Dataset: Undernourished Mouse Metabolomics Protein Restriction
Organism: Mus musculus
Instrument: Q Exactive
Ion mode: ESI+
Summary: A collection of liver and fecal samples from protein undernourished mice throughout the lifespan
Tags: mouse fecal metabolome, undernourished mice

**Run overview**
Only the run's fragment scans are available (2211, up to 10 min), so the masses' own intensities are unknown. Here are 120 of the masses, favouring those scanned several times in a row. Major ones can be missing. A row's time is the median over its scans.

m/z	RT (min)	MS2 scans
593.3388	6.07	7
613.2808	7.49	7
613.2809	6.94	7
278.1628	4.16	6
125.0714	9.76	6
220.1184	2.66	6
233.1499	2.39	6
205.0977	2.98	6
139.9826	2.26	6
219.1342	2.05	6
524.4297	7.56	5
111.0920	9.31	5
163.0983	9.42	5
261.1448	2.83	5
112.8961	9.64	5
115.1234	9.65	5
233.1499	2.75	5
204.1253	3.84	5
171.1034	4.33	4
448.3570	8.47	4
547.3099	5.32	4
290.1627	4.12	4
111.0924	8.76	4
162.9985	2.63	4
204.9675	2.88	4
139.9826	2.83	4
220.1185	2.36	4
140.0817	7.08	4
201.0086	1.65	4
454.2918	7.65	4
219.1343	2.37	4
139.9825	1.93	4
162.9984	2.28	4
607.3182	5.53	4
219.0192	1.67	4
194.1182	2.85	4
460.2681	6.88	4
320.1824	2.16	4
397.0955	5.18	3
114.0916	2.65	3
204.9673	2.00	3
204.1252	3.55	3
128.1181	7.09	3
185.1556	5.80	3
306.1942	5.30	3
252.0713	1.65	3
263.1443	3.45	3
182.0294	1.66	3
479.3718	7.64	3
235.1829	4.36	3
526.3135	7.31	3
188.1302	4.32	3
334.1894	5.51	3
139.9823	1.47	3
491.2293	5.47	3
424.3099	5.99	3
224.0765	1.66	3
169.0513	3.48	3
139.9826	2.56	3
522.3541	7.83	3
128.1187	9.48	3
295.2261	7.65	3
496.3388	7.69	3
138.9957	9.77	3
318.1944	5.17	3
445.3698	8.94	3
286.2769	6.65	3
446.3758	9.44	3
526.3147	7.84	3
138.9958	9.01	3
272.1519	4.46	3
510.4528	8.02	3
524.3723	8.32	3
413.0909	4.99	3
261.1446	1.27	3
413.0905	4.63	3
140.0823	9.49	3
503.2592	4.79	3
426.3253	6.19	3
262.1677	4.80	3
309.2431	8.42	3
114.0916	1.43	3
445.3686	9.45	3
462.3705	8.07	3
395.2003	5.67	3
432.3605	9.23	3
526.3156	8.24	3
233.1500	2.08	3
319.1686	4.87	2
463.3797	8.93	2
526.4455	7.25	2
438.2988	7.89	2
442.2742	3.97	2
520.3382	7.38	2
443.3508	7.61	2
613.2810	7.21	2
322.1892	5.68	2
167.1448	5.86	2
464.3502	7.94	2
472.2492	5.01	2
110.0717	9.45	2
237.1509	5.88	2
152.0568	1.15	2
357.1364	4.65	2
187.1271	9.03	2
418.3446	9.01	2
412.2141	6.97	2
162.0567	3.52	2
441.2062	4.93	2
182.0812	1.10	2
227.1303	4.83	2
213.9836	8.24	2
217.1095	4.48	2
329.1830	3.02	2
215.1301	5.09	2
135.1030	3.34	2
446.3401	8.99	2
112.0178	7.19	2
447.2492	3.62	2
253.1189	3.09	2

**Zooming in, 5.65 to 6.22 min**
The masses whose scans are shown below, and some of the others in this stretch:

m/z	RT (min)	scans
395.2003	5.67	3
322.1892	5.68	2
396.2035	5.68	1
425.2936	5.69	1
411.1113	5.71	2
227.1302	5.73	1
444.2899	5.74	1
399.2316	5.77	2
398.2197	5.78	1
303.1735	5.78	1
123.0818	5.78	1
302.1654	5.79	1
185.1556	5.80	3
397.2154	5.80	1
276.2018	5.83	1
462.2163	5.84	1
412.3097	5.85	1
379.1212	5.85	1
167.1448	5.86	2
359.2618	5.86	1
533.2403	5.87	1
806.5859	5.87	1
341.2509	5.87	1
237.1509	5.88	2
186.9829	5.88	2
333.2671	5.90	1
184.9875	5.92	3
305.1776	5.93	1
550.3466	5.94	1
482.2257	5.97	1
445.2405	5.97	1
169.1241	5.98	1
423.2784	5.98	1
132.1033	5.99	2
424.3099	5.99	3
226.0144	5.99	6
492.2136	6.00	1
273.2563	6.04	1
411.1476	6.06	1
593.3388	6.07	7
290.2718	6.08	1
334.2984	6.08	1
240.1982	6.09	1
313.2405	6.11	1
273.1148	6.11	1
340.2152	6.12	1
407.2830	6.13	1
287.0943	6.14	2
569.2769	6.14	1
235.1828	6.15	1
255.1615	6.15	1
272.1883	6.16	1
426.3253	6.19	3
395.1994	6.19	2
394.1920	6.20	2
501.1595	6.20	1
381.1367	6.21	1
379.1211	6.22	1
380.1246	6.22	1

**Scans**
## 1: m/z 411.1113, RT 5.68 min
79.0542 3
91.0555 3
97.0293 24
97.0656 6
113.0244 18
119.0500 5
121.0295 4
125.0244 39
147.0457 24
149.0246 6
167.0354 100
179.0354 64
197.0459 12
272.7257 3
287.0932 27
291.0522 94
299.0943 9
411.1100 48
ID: Likely formula C22H18O8 ([M+H]+, ion C22H19O8+). This scan alone may not settle the call.
Annotated peaks: 97.0293 C5H5O2+; 97.0656 C6H9O+; 113.0244 C5H5O3+; 119.0500 C8H7O+; 121.0295 C7H5O2+; 125.0244 C6H5O3+; 147.0457 C9H7O2+; 149.0246 C8H5O3+; 167.0354 C8H7O4+; 179.0354 C9H7O4+; 197.0459 C9H9O5+; 287.0932 C16H15O5+ (loss of C6H4O3); 291.0522 C14H11O7+ (loss of C8H8O); 299.0943 C17H15O5+ (loss of C5H4O3); 411.1100 C22H19O8+ (precursor)

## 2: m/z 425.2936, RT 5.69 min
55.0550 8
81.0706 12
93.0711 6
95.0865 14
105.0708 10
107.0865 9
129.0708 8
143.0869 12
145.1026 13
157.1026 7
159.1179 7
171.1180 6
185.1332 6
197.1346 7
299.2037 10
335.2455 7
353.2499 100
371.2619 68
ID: Likely formula C24H40O6 ([M+H]+, ion C24H41O6+). This scan alone may not settle the call.
Annotated peaks: 55.0550 C4H7+; 81.0706 C6H9+; 93.0711 C7H9+; 95.0865 C7H11+; 105.0708 C8H9+; 107.0865 C8H11+; 129.0708 C10H9+; 143.0869 C11H11+; 145.1026 C11H13+; 157.1026 C12H13+; 159.1179 C12H15+; 171.1180 C13H15+; 185.1332 C14H17+; 197.1346 C15H17+; 335.2455 C17H35O6+ (loss of C7H6); 353.2499 C24H33O2+; 371.2619 C24H35O3+ (loss of 3 H2O)
Possible structures for C24H40O6 [M+H]+ (probability): CC(CCC(=O)O)C1CCC2C3C(O)C(O)C4CC(O)CCC4(C)C3CC(O)C12C 0.12; CC(CCC(=O)O)C1(O)CCC2C3C(O)CC4CC(O)CCC4(C)C3CC(O)C21C 0.09; CC(CCC(=O)O)C1C(O)CC2C3C(O)CC4CC(O)CCC4(C)C3CC(O)C21C 0.06; 1beta-Hydroxycholic acid, CC(CCC(=O)O)C1CCC2C3C(O)CC4CC(O)CC(O)C4(C)C3CC(O)C12C 0.06; other 0.67

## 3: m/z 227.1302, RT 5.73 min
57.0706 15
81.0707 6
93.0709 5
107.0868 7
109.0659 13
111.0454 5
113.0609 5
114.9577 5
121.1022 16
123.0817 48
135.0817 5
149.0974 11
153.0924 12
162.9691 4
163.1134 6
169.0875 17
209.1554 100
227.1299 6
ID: Likely formula C12H18O4 ([M+H]+, ion C12H19O4+).
Annotated peaks: 57.0706 C4H9+ (loss of C8H10O4); 81.0707 C6H9+ (loss of C6H10O4); 93.0709 C7H9+ (loss of C5H10O4); 107.0868 C8H11+ (loss of C4H8O4); 109.0659 C7H9O+ (loss of C5H10O3); 111.0454 C6H7O2+ (loss of C6H12O2); 113.0609 C6H9O2+ (loss of C6H10O2); 121.1022 C9H13+ (loss of C3H6O4); 123.0817 C8H11O+ (loss of C4H8O3); 135.0817 C9H11O+ (loss of C3H8O3); 149.0974 C10H13O+ (loss of C2H6O3); 153.0924 C9H13O2+ (loss of C3H6O2); 163.1134 C11H15O+ (loss of CH2O2 + H2O); 169.0875 C9H13O3+ (loss of C3H6O); 227.1299 C12H19O4+ (precursor)

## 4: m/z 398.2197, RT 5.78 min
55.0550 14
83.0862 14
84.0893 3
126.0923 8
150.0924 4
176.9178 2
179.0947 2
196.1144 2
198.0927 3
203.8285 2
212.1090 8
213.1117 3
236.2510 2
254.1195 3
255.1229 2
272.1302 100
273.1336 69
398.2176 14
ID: Ion formula probably C23H29N2O4+. What was isolated is the M+1 isotope of that ion.

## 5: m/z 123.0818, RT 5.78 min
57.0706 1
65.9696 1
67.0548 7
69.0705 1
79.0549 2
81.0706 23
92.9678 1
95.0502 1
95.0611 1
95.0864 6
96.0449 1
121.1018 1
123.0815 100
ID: Likely formula C8H10O ([M+H]+, ion C8H11O+). This scan alone may not settle the call.
Annotated peaks: 57.0706 C4H9+ (loss of C4H2O); 67.0548 C5H7+ (loss of C3H4O); 69.0705 C5H9+ (loss of C3H2O); 79.0549 C6H7+ (loss of C2H4O); 81.0706 C6H9+ (loss of C2H2O); 95.0502 C6H7O+ (loss of C2H4); 95.0864 C7H11+ (loss of CO); 123.0815 C8H11O+ (precursor)
Possible structures for C8H10O [M+H]+ (probability): 4-Ethylphenol, CCc1ccc(O)cc1 0.10; 1-Phenylethanol, CC(O)c1ccccc1 0.05; 2-Ethylphenol, CCc1ccccc1O 0.03; other 0.82

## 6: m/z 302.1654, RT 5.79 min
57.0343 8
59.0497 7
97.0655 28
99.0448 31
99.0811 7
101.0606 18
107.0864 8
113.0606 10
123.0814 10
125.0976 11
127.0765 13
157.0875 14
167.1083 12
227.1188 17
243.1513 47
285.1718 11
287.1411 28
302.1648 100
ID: Low-mass fragments fit 107.0864 C8H11+, 59.0497 C3H7O+, 57.0343 C3H5O+.

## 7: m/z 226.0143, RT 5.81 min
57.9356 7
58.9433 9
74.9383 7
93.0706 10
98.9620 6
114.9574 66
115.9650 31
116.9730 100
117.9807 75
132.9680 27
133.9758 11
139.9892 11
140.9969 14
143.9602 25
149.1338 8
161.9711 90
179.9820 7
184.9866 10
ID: Reads as inorganic or metal-containing ion.

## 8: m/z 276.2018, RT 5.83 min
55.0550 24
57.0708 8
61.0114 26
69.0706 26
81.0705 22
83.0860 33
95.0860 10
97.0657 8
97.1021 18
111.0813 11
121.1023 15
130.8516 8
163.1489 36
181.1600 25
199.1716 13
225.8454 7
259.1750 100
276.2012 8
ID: Ion formula probably C14H30NO2S+. This scan alone may not settle the call.
Annotated peaks: 55.0550 C4H7+; 57.0708 C4H9+; 61.0114 C2H5S+; 69.0706 C5H9+; 81.0705 C6H9+; 83.0860 C6H11+ (loss of C8H19NO2S); 95.0860 C7H11+; 97.0657 C6H9O+; 97.1021 C7H13+ (loss of C7H17NO2S); 111.0813 C7H11O+; 121.1023 C9H13+; 163.1489 C12H19+; 181.1600 C12H21O+; 199.1716 C12H23O2+ (loss of C2H7NS); 259.1750 C14H27O2S+ (loss of NH3); 276.2012 C14H30NO2S+ (precursor)
Possible structures for C14H26O2S [M+NH4]+ (probability): CCCCCCCCCC1CC(=O)OCCS1 (in silico) 0.10; other 0.90

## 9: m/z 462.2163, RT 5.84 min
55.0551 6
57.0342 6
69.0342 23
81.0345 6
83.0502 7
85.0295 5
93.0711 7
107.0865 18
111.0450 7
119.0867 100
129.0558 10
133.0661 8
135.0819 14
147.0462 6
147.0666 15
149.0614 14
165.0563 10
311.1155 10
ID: Tentative formulas, best first: C21H36NO8S+ 0.25. Low-mass fragments fit 107.0865 C8H11+, 93.0711 C7H9+, 85.0295 C4H5O2+, 57.0342 C3H5O+, 55.0551 C4H7+.

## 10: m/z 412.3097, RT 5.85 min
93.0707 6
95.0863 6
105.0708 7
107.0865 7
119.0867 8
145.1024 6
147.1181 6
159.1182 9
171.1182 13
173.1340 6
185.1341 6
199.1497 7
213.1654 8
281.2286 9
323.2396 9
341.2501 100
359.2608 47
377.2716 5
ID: [M+NH4]+ of C23H38O5; a weak lead is Norcholic acid, CC(CC(=O)O)C1CCC2C3C(O)CC4CC(O)CCC4(C)C3CC(O)C12C or something close to it. This scan alone may not settle the call.
Annotated peaks: 93.0707 C7H9+; 95.0863 C7H11+; 105.0708 C8H9+; 107.0865 C8H11+; 119.0867 C9H11+; 145.1024 C11H13+; 147.1181 C11H15+; 159.1182 C12H15+; 171.1182 C13H15+; 173.1340 C13H17+; 185.1341 C14H17+; 199.1497 C15H19+; 213.1654 C16H21+; 281.2286 C21H29+; 323.2396 C23H31O+; 341.2501 C23H33O2+; 359.2608 C23H35O3+ (loss of 2 H2O + NH3); 377.2716 C23H37O4+ (loss of H2O + NH3)
Possible structures for C23H38O5 [M+NH4]+ (probability): Norcholic acid, CC(CC(=O)O)C1CCC2C3C(O)CC4CC(O)CCC4(C)C3CC(O)C12C 0.11; CC(CCC(=O)O)C1CCC2C1C(O)CC1C2C(O)CC2CC(O)CCC21C 0.05; Noravicholic acid, CC(CC(=O)O)C1C(O)CC2C3C(O)CC4CC(O)CCC4(C)C3CCC21C 0.03; CC(CCC(=O)O)C1CCC2C3C(O)CC4CC(O)CCC4C3CC(O)C12C 0.03; CC12CCC(O)CC1CC(O)C1C2CC(O)C2(C)C(CCCC(=O)O)CCC12 0.03; other 0.75

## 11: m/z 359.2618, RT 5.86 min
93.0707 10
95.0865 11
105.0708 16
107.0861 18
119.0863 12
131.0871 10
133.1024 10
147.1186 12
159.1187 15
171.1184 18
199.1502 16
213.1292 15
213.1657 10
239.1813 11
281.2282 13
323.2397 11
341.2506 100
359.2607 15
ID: Appears at about the same time as scan 10, and the two masses fit one molecule, C23H38O5, as [M+NH4]+ there and [M+H-2H2O]+ here. So this ion is probably C23H35O3+.
Annotated peaks: 93.0707 C7H9+; 95.0865 C7H11+; 105.0708 C8H9+; 107.0861 C8H11+; 119.0863 C9H11+; 131.0871 C10H11+; 133.1024 C10H13+; 147.1186 C11H15+; 159.1187 C12H15+; 171.1184 C13H15+ (loss of C10H20O3); 199.1502 C15H19+ (loss of C8H16O3); 213.1292 C15H17O+ (loss of C8H18O2); 213.1657 C16H21+ (loss of C7H14O3); 239.1813 C18H23+ (loss of C5H12O3); 281.2282 C21H29+ (loss of C2H6O3); 323.2397 C23H31O+ (loss of 2 H2O); 341.2506 C23H33O2+ (loss of H2O); 359.2607 C23H35O3+ (precursor)
Possible structures for C23H38O5 [M+H-2H2O]+ (probability): Norcholic acid, CC(CC(=O)O)C1CCC2C3C(O)CC4CC(O)CCC4(C)C3CC(O)C12C 0.26; Noravicholic acid, CC(CC(=O)O)C1C(O)CC2C3C(O)CC4CC(O)CCC4(C)C3CCC21C 0.13; CC(CCC(=O)O)C1CCC2C1C(O)CC1C2C(O)CC2CC(O)CCC21C 0.03; other 0.58

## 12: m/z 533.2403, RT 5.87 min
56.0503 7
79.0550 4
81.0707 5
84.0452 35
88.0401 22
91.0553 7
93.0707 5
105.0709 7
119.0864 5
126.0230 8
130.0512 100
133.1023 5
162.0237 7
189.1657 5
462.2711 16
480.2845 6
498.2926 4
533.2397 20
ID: Low-mass fragments fit 88.0401 C3H6NO2+, 84.0452 C4H6NO+, 81.0707 C6H9+, 56.0503 C3H6N+. Often a marker: 84.0452 (glutamate or glutamine fragment); isomers are possible.

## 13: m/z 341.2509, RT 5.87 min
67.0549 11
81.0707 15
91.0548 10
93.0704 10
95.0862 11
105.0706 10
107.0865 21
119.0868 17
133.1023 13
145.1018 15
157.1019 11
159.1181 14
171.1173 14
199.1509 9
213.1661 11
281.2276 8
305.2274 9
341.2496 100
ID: Composition C23H33O2+; not identified further.
Annotated peaks: 67.0549 C5H7+; 81.0707 C6H9+; 91.0548 C7H7+; 93.0704 C7H9+; 95.0862 C7H11+; 105.0706 C8H9+; 107.0865 C8H11+; 119.0868 C9H11+; 133.1023 C10H13+; 145.1018 C11H13+ (loss of C12H20O2); 157.1019 C12H13+ (loss of C11H20O2); 159.1181 C12H15+ (loss of C11H18O2); 171.1173 C13H15+ (loss of C10H18O2); 213.1661 C16H21+ (loss of C7H12O2); 281.2276 C21H29+ (loss of C2H4O2); 305.2274 C23H29+ (loss of 2 H2O); 341.2496 C23H33O2+ (precursor)

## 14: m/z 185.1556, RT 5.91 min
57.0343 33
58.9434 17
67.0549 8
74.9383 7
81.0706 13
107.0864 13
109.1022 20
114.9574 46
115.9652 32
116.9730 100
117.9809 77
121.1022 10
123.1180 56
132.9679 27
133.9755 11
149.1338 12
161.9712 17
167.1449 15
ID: Composition C11H21O2+; not identified further. This scan alone may not settle the call. Much of the strong signal is not assigned to this ion.

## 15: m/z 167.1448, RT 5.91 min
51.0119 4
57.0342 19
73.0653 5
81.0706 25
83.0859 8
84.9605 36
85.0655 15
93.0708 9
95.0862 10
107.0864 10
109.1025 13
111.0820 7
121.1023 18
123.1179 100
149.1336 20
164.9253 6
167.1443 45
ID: Likely formula C11H18O ([M+H]+, ion C11H19O+).
Annotated peaks: 57.0342 C3H5O+ (loss of C8H14); 73.0653 C4H9O+ (loss of C7H10); 81.0706 C6H9+ (loss of C5H10O); 83.0859 C6H11+ (loss of C5H8O); 85.0655 C5H9O+ (loss of C6H10); 93.0708 C7H9+ (loss of C4H10O); 95.0862 C7H11+ (loss of C4H8O); 107.0864 C8H11+ (loss of C3H8O); 109.1025 C8H13+ (loss of C3H6O); 111.0820 C7H11O+ (loss of C4H8); 121.1023 C9H13+ (loss of C2H6O); 123.1179 C9H15+ (loss of C2H4O); 149.1336 C11H17+ (loss of H2O); 167.1443 C11H19O+ (precursor)
Possible structures for C11H18O [M+H]+ (probability): 2,6,6-Trimethyl-1-cyclohexene-1-acetaldehyde, CC1=C(CC=O)C(C)(C)CCC1 0.42; 2-[(1S)-2,2,4-trimethylcyclohex-3-en-1-yl]acetaldehyde, CC1=CC(C)(C)C(CC=O)CC1 0.05; 2-(1,5,5-trimethylcyclohex-2-en-1-yl)acetaldehyde, CC1(C)CC=CC(C)(CC=O)C1 0.04; other 0.49

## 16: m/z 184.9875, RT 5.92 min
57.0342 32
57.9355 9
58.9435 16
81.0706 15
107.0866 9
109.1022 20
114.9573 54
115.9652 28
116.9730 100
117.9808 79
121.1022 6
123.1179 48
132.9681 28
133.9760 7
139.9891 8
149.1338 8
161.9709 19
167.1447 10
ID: Reads as inorganic or metal-containing ion. This scan alone may not settle the call.

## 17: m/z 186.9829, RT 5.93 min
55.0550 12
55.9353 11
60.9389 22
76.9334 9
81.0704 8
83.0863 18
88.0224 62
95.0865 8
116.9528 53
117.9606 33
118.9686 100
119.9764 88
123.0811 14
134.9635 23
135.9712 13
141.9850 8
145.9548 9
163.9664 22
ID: Reads as inorganic or metal-containing ion.

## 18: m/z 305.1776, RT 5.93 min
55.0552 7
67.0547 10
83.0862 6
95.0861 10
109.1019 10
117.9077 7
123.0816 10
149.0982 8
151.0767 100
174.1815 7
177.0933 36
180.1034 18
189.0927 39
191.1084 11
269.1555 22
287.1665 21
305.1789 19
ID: Ion formula probably C18H25O4+. This scan alone may not settle the call.
Annotated peaks: 55.0552 C4H7+; 67.0547 C5H7+; 83.0862 C6H11+; 95.0861 C7H11+; 109.1019 C8H13+ (loss of C10H12O4); 123.0816 C8H11O+ (loss of C10H14O3); 149.0982 C10H13O+ (loss of C8H12O3); 151.0767 C9H11O2+ (loss of C9H14O2); 177.0933 C11H13O2+ (loss of C7H12O2); 189.0927 C12H13O2+ (loss of C6H12O2); 191.1084 C12H15O2+ (loss of C6H10O2); 269.1555 C18H21O2+ (loss of 2 H2O); 287.1665 C18H23O3+ (loss of H2O)

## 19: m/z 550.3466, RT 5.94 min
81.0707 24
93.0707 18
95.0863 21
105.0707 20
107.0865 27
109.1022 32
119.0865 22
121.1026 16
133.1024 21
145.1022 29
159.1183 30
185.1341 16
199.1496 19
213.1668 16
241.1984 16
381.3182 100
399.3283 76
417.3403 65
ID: 5b-Cyprinol sulfate, CC(CCCC(CO)COS(=O)(=O)O)C1CCC2C3C(O)CC4CC(O)CCC4(C)C3CC(O)C12C or a close isomer (C27H48O8S, [M+NH4]+).
Annotated peaks: 81.0707 C6H9+; 93.0707 C7H9+; 95.0863 C7H11+; 105.0707 C8H9+; 107.0865 C8H11+; 109.1022 C8H13+; 119.0865 C9H11+; 121.1026 C9H13+; 133.1024 C10H13+; 145.1022 C11H13+; 159.1183 C12H15+; 213.1668 C13H25S+; 241.1984 C15H29S+; 381.3182 C24H45OS+ (loss of C3H7NO7); 399.3283 C24H47O2S+ (loss of C3H5NO6); 417.3403 C24H49O3S+ (loss of C3H3NO5)
Possible structures for C27H48O8S [M+NH4]+ (probability): 5b-Cyprinol sulfate, CC(CCCC(CO)COS(=O)(=O)O)C1CCC2C3C(O)CC4CC(O)CCC4(C)C3CC(O)C12C 0.36; CC(CCCC(C)(O)COS(=O)(=O)O)C1CCC2C3C(O)CC4CC(O)CCC4(C)C3CC(O)C12C 0.08; CC(COS(=O)(=O)O)C(O)CCC(C)C1CCC2C3C(O)CC4CC(O)CCC4(C)C3CC(O)C12C 0.04; other 0.52

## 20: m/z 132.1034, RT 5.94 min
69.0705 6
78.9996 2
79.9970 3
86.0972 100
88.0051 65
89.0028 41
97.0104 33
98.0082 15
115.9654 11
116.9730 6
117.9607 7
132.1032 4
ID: Composition C6H14NO2+; not identified further. This scan alone may not settle the call. Much of the strong signal is not assigned to this ion.

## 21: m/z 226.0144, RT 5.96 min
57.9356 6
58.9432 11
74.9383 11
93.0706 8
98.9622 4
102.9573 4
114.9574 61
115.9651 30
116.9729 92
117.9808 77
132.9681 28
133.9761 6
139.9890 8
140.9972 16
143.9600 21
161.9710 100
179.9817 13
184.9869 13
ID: Reads as inorganic or metal-containing ion.

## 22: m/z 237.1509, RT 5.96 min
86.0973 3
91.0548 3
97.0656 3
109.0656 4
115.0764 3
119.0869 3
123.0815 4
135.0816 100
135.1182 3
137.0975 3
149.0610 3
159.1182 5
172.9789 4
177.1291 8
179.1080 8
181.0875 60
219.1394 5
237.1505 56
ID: Composition C14H21O3+; not identified further. This scan alone may not settle the call.
Annotated peaks: 109.0656 C7H9O+ (loss of C7H12O2); 135.0816 C9H11O+ (loss of C5H10O2); 159.1182 C12H15+ (loss of C2H6O3); 177.1291 C12H17O+ (loss of C2H4O2); 179.1080 C11H15O2+ (loss of C3H6O); 181.0875 C10H13O3+ (loss of C4H8); 219.1394 C14H19O2+ (loss of H2O); 237.1505 C14H21O3+ (precursor)

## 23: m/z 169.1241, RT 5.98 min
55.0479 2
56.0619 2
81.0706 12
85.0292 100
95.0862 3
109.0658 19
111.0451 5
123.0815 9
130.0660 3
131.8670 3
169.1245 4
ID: Ion formula probably C10H17O2+.
Annotated peaks: 81.0706 C6H9+ (loss of C4H8O2); 85.0292 C4H5O2+ (loss of C6H12); 109.0658 C7H9O+ (loss of C3H8O); 111.0451 C6H7O2+ (loss of C4H10); 123.0815 C8H11O+ (loss of C2H6O); 169.1245 C10H17O2+ (precursor)

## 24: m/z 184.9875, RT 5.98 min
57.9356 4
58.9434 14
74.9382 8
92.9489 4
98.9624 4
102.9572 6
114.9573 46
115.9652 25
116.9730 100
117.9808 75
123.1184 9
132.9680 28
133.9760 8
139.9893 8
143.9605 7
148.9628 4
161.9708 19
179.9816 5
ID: Reads as inorganic or metal-containing ion.

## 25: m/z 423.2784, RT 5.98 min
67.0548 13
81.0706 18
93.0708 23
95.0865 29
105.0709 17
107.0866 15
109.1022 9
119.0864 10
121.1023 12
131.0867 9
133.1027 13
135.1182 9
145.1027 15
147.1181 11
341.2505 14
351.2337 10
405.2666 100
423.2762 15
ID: Composition C24H39O6+; not identified further. This ion alone may not settle the call.
Annotated peaks: 67.0548 C5H7+; 81.0706 C6H9+; 93.0708 C7H9+; 95.0865 C7H11+; 105.0709 C8H9+; 107.0866 C8H11+; 109.1022 C8H13+; 119.0864 C9H11+; 121.1023 C9H13+; 131.0867 C10H11+; 133.1027 C10H13+; 135.1182 C10H15+; 145.1027 C11H13+; 147.1181 C11H15+; 341.2505 C23H33O2+; 351.2337 C24H31O2+; 405.2666 C24H37O5+ (loss of H2O); 423.2762 C24H39O6+ (precursor)

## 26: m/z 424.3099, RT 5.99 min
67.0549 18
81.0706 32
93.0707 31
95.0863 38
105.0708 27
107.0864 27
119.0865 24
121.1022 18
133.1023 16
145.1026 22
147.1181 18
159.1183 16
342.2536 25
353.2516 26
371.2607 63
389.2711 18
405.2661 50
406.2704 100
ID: Likely formula C24H38O5 ([M+NH4]+, ion C24H42NO5+).
Annotated peaks: 67.0549 C5H7+; 81.0706 C6H9+; 93.0707 C7H9+; 95.0863 C7H11+; 105.0708 C8H9+; 107.0864 C8H11+; 119.0865 C9H11+; 121.1022 C9H13+; 133.1023 C10H13+; 145.1026 C11H13+; 147.1181 C11H15+; 159.1183 C12H15+; 353.2516 C24H33O2+; 371.2607 C24H35O3+ (loss of 2 H2O + NH3); 389.2711 C24H37O4+ (loss of H2O + NH3)
Possible structures for C24H38O5 [M+NH4]+ (probability): 3-Dehydrocholic acid, CC(CCC(=O)O)C1CCC2C3C(O)CC4CC(=O)CCC4(C)C3CC(O)C12C 0.17; other 0.83

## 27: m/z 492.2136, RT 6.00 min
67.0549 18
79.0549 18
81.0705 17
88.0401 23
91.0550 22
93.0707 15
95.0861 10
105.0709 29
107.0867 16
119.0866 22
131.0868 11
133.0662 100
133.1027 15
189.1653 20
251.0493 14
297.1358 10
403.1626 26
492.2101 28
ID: Tentative formulas, best first: C25H35NO7P+ 0.13. Low-mass fragments fit 107.0867 C8H11+, 93.0707 C7H9+, 88.0401 C3H6NO2+, 81.0705 C6H9+, 79.0549 C6H7+, 67.0549 C5H7+.

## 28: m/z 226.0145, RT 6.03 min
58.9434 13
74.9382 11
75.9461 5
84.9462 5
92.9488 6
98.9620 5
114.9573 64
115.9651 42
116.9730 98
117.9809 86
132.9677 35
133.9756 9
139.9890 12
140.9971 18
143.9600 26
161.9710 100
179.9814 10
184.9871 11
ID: Reads as inorganic or metal-containing ion.

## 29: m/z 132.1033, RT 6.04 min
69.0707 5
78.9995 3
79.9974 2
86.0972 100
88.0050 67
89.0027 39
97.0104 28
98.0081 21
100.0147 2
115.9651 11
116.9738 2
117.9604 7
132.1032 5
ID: Composition C6H14NO2+; not identified further. This scan alone may not settle the call. Much of the strong signal is not assigned to this ion.

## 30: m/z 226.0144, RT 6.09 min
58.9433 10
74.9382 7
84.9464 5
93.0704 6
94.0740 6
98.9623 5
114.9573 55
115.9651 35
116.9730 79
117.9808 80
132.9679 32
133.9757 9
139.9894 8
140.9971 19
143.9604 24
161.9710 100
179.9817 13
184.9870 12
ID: Reads as inorganic or metal-containing ion.

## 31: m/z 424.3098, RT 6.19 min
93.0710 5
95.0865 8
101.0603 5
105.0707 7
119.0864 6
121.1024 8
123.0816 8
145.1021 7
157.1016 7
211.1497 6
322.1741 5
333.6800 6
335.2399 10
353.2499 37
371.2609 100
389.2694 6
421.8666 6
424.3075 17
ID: Likely formula C24H38O5 ([M+NH4]+, ion C24H42NO5+).
Annotated peaks: 93.0710 C7H9+; 95.0865 C7H11+; 101.0603 C5H9O2+; 105.0707 C8H9+; 119.0864 C9H11+; 121.1024 C9H13+; 123.0816 C8H11O+; 145.1021 C11H13+; 157.1016 C12H13+; 211.1497 C16H19+; 335.2399 C24H31O+; 353.2499 C24H33O2+; 371.2609 C24H35O3+ (loss of 2 H2O + NH3); 389.2694 C24H37O4+ (loss of H2O + NH3); 424.3075 C24H42NO5+ (precursor)

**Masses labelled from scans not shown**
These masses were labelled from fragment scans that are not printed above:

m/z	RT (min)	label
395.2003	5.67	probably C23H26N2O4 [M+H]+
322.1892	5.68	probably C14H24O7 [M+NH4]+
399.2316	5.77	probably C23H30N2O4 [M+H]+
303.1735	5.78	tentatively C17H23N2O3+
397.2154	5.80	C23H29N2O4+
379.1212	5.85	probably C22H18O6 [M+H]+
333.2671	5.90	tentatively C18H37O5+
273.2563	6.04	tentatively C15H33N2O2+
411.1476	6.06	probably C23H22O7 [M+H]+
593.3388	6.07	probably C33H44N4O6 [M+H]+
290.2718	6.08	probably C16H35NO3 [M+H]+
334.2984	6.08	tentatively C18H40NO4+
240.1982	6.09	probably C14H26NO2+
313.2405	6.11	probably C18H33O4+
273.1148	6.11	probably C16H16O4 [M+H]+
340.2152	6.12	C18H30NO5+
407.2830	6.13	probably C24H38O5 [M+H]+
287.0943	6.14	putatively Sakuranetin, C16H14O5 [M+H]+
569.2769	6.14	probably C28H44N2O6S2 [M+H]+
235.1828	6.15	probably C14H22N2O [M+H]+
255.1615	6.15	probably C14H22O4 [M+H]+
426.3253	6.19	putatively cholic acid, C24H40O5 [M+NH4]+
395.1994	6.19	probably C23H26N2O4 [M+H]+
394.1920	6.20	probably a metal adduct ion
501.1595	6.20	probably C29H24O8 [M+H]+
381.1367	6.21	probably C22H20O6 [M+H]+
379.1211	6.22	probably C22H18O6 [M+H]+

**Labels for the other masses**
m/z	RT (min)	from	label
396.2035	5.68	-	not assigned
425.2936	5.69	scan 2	probably C24H40O6 [M+H]+
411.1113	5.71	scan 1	probably C22H18O8 [M+H]+
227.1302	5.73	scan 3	probably C12H18O4 [M+H]+
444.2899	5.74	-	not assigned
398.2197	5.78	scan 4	perhaps an isotope peak of C23H29N2O4+
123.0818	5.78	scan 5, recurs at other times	probably C8H10O [M+H]+ (perhaps background, or a peak's tail)
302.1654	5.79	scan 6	not assigned
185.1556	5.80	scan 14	probably C11H21O2+ (the spectrum may be mixed)
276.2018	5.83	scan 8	tentatively C14H30NO2S+
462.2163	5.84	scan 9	not assigned
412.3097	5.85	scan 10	tentatively Norcholic acid or an isomer, C23H38O5 [M+NH4]+
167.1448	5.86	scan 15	probably C11H18O [M+H]+
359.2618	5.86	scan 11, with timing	probably [M+H-2H2O]+ of the molecule that gives 412.3097 (tentatively Norcholic acid or an isomer)
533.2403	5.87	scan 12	not assigned
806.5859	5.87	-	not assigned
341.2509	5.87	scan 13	C23H33O2+
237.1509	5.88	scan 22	probably C14H21O3+
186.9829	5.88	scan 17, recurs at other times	probably an inorganic or metal-containing ion (perhaps background, or a peak's tail)
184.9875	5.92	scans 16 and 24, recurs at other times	probably an inorganic or metal-containing ion (perhaps background, or a peak's tail)
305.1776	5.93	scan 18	tentatively C18H25O4+
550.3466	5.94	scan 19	5b-Cyprinol sulfate or an isomer, C27H48O8S [M+NH4]+
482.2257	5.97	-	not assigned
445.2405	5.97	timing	probably [M+K]+ of the molecule that gives 424.3099 (C24H38O5)
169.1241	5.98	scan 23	tentatively C10H17O2+
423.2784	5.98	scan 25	probably C24H39O6+
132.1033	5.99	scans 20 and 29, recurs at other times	probably C6H14NO2+ (the spectrum may be mixed) (perhaps background, or a peak's tail)
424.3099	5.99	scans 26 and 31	probably C24H38O5 [M+NH4]+
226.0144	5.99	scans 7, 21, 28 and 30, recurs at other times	probably an inorganic or metal-containing ion (perhaps background, or a peak's tail)
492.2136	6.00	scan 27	not assigned
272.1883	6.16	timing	probably [M+NH4]+ of the molecule that gives 255.1615 (C14H22O4)
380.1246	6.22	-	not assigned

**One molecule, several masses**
- At 5.85 min, 2 masses probably come from one molecule, tentatively Norcholic acid or an isomer (C23H38O5): 412.3097 [M+NH4]+ and 359.2618 [M+H-2H2O]+.
- At 5.99 min, 2 masses probably come from one molecule, C24H38O5: 424.3099 [M+NH4]+ and 445.2405 [M+K]+.
- At 6.15 min, 2 masses probably come from one molecule, C14H22O4: 255.1615 [M+H]+ and 272.1883 [M+NH4]+.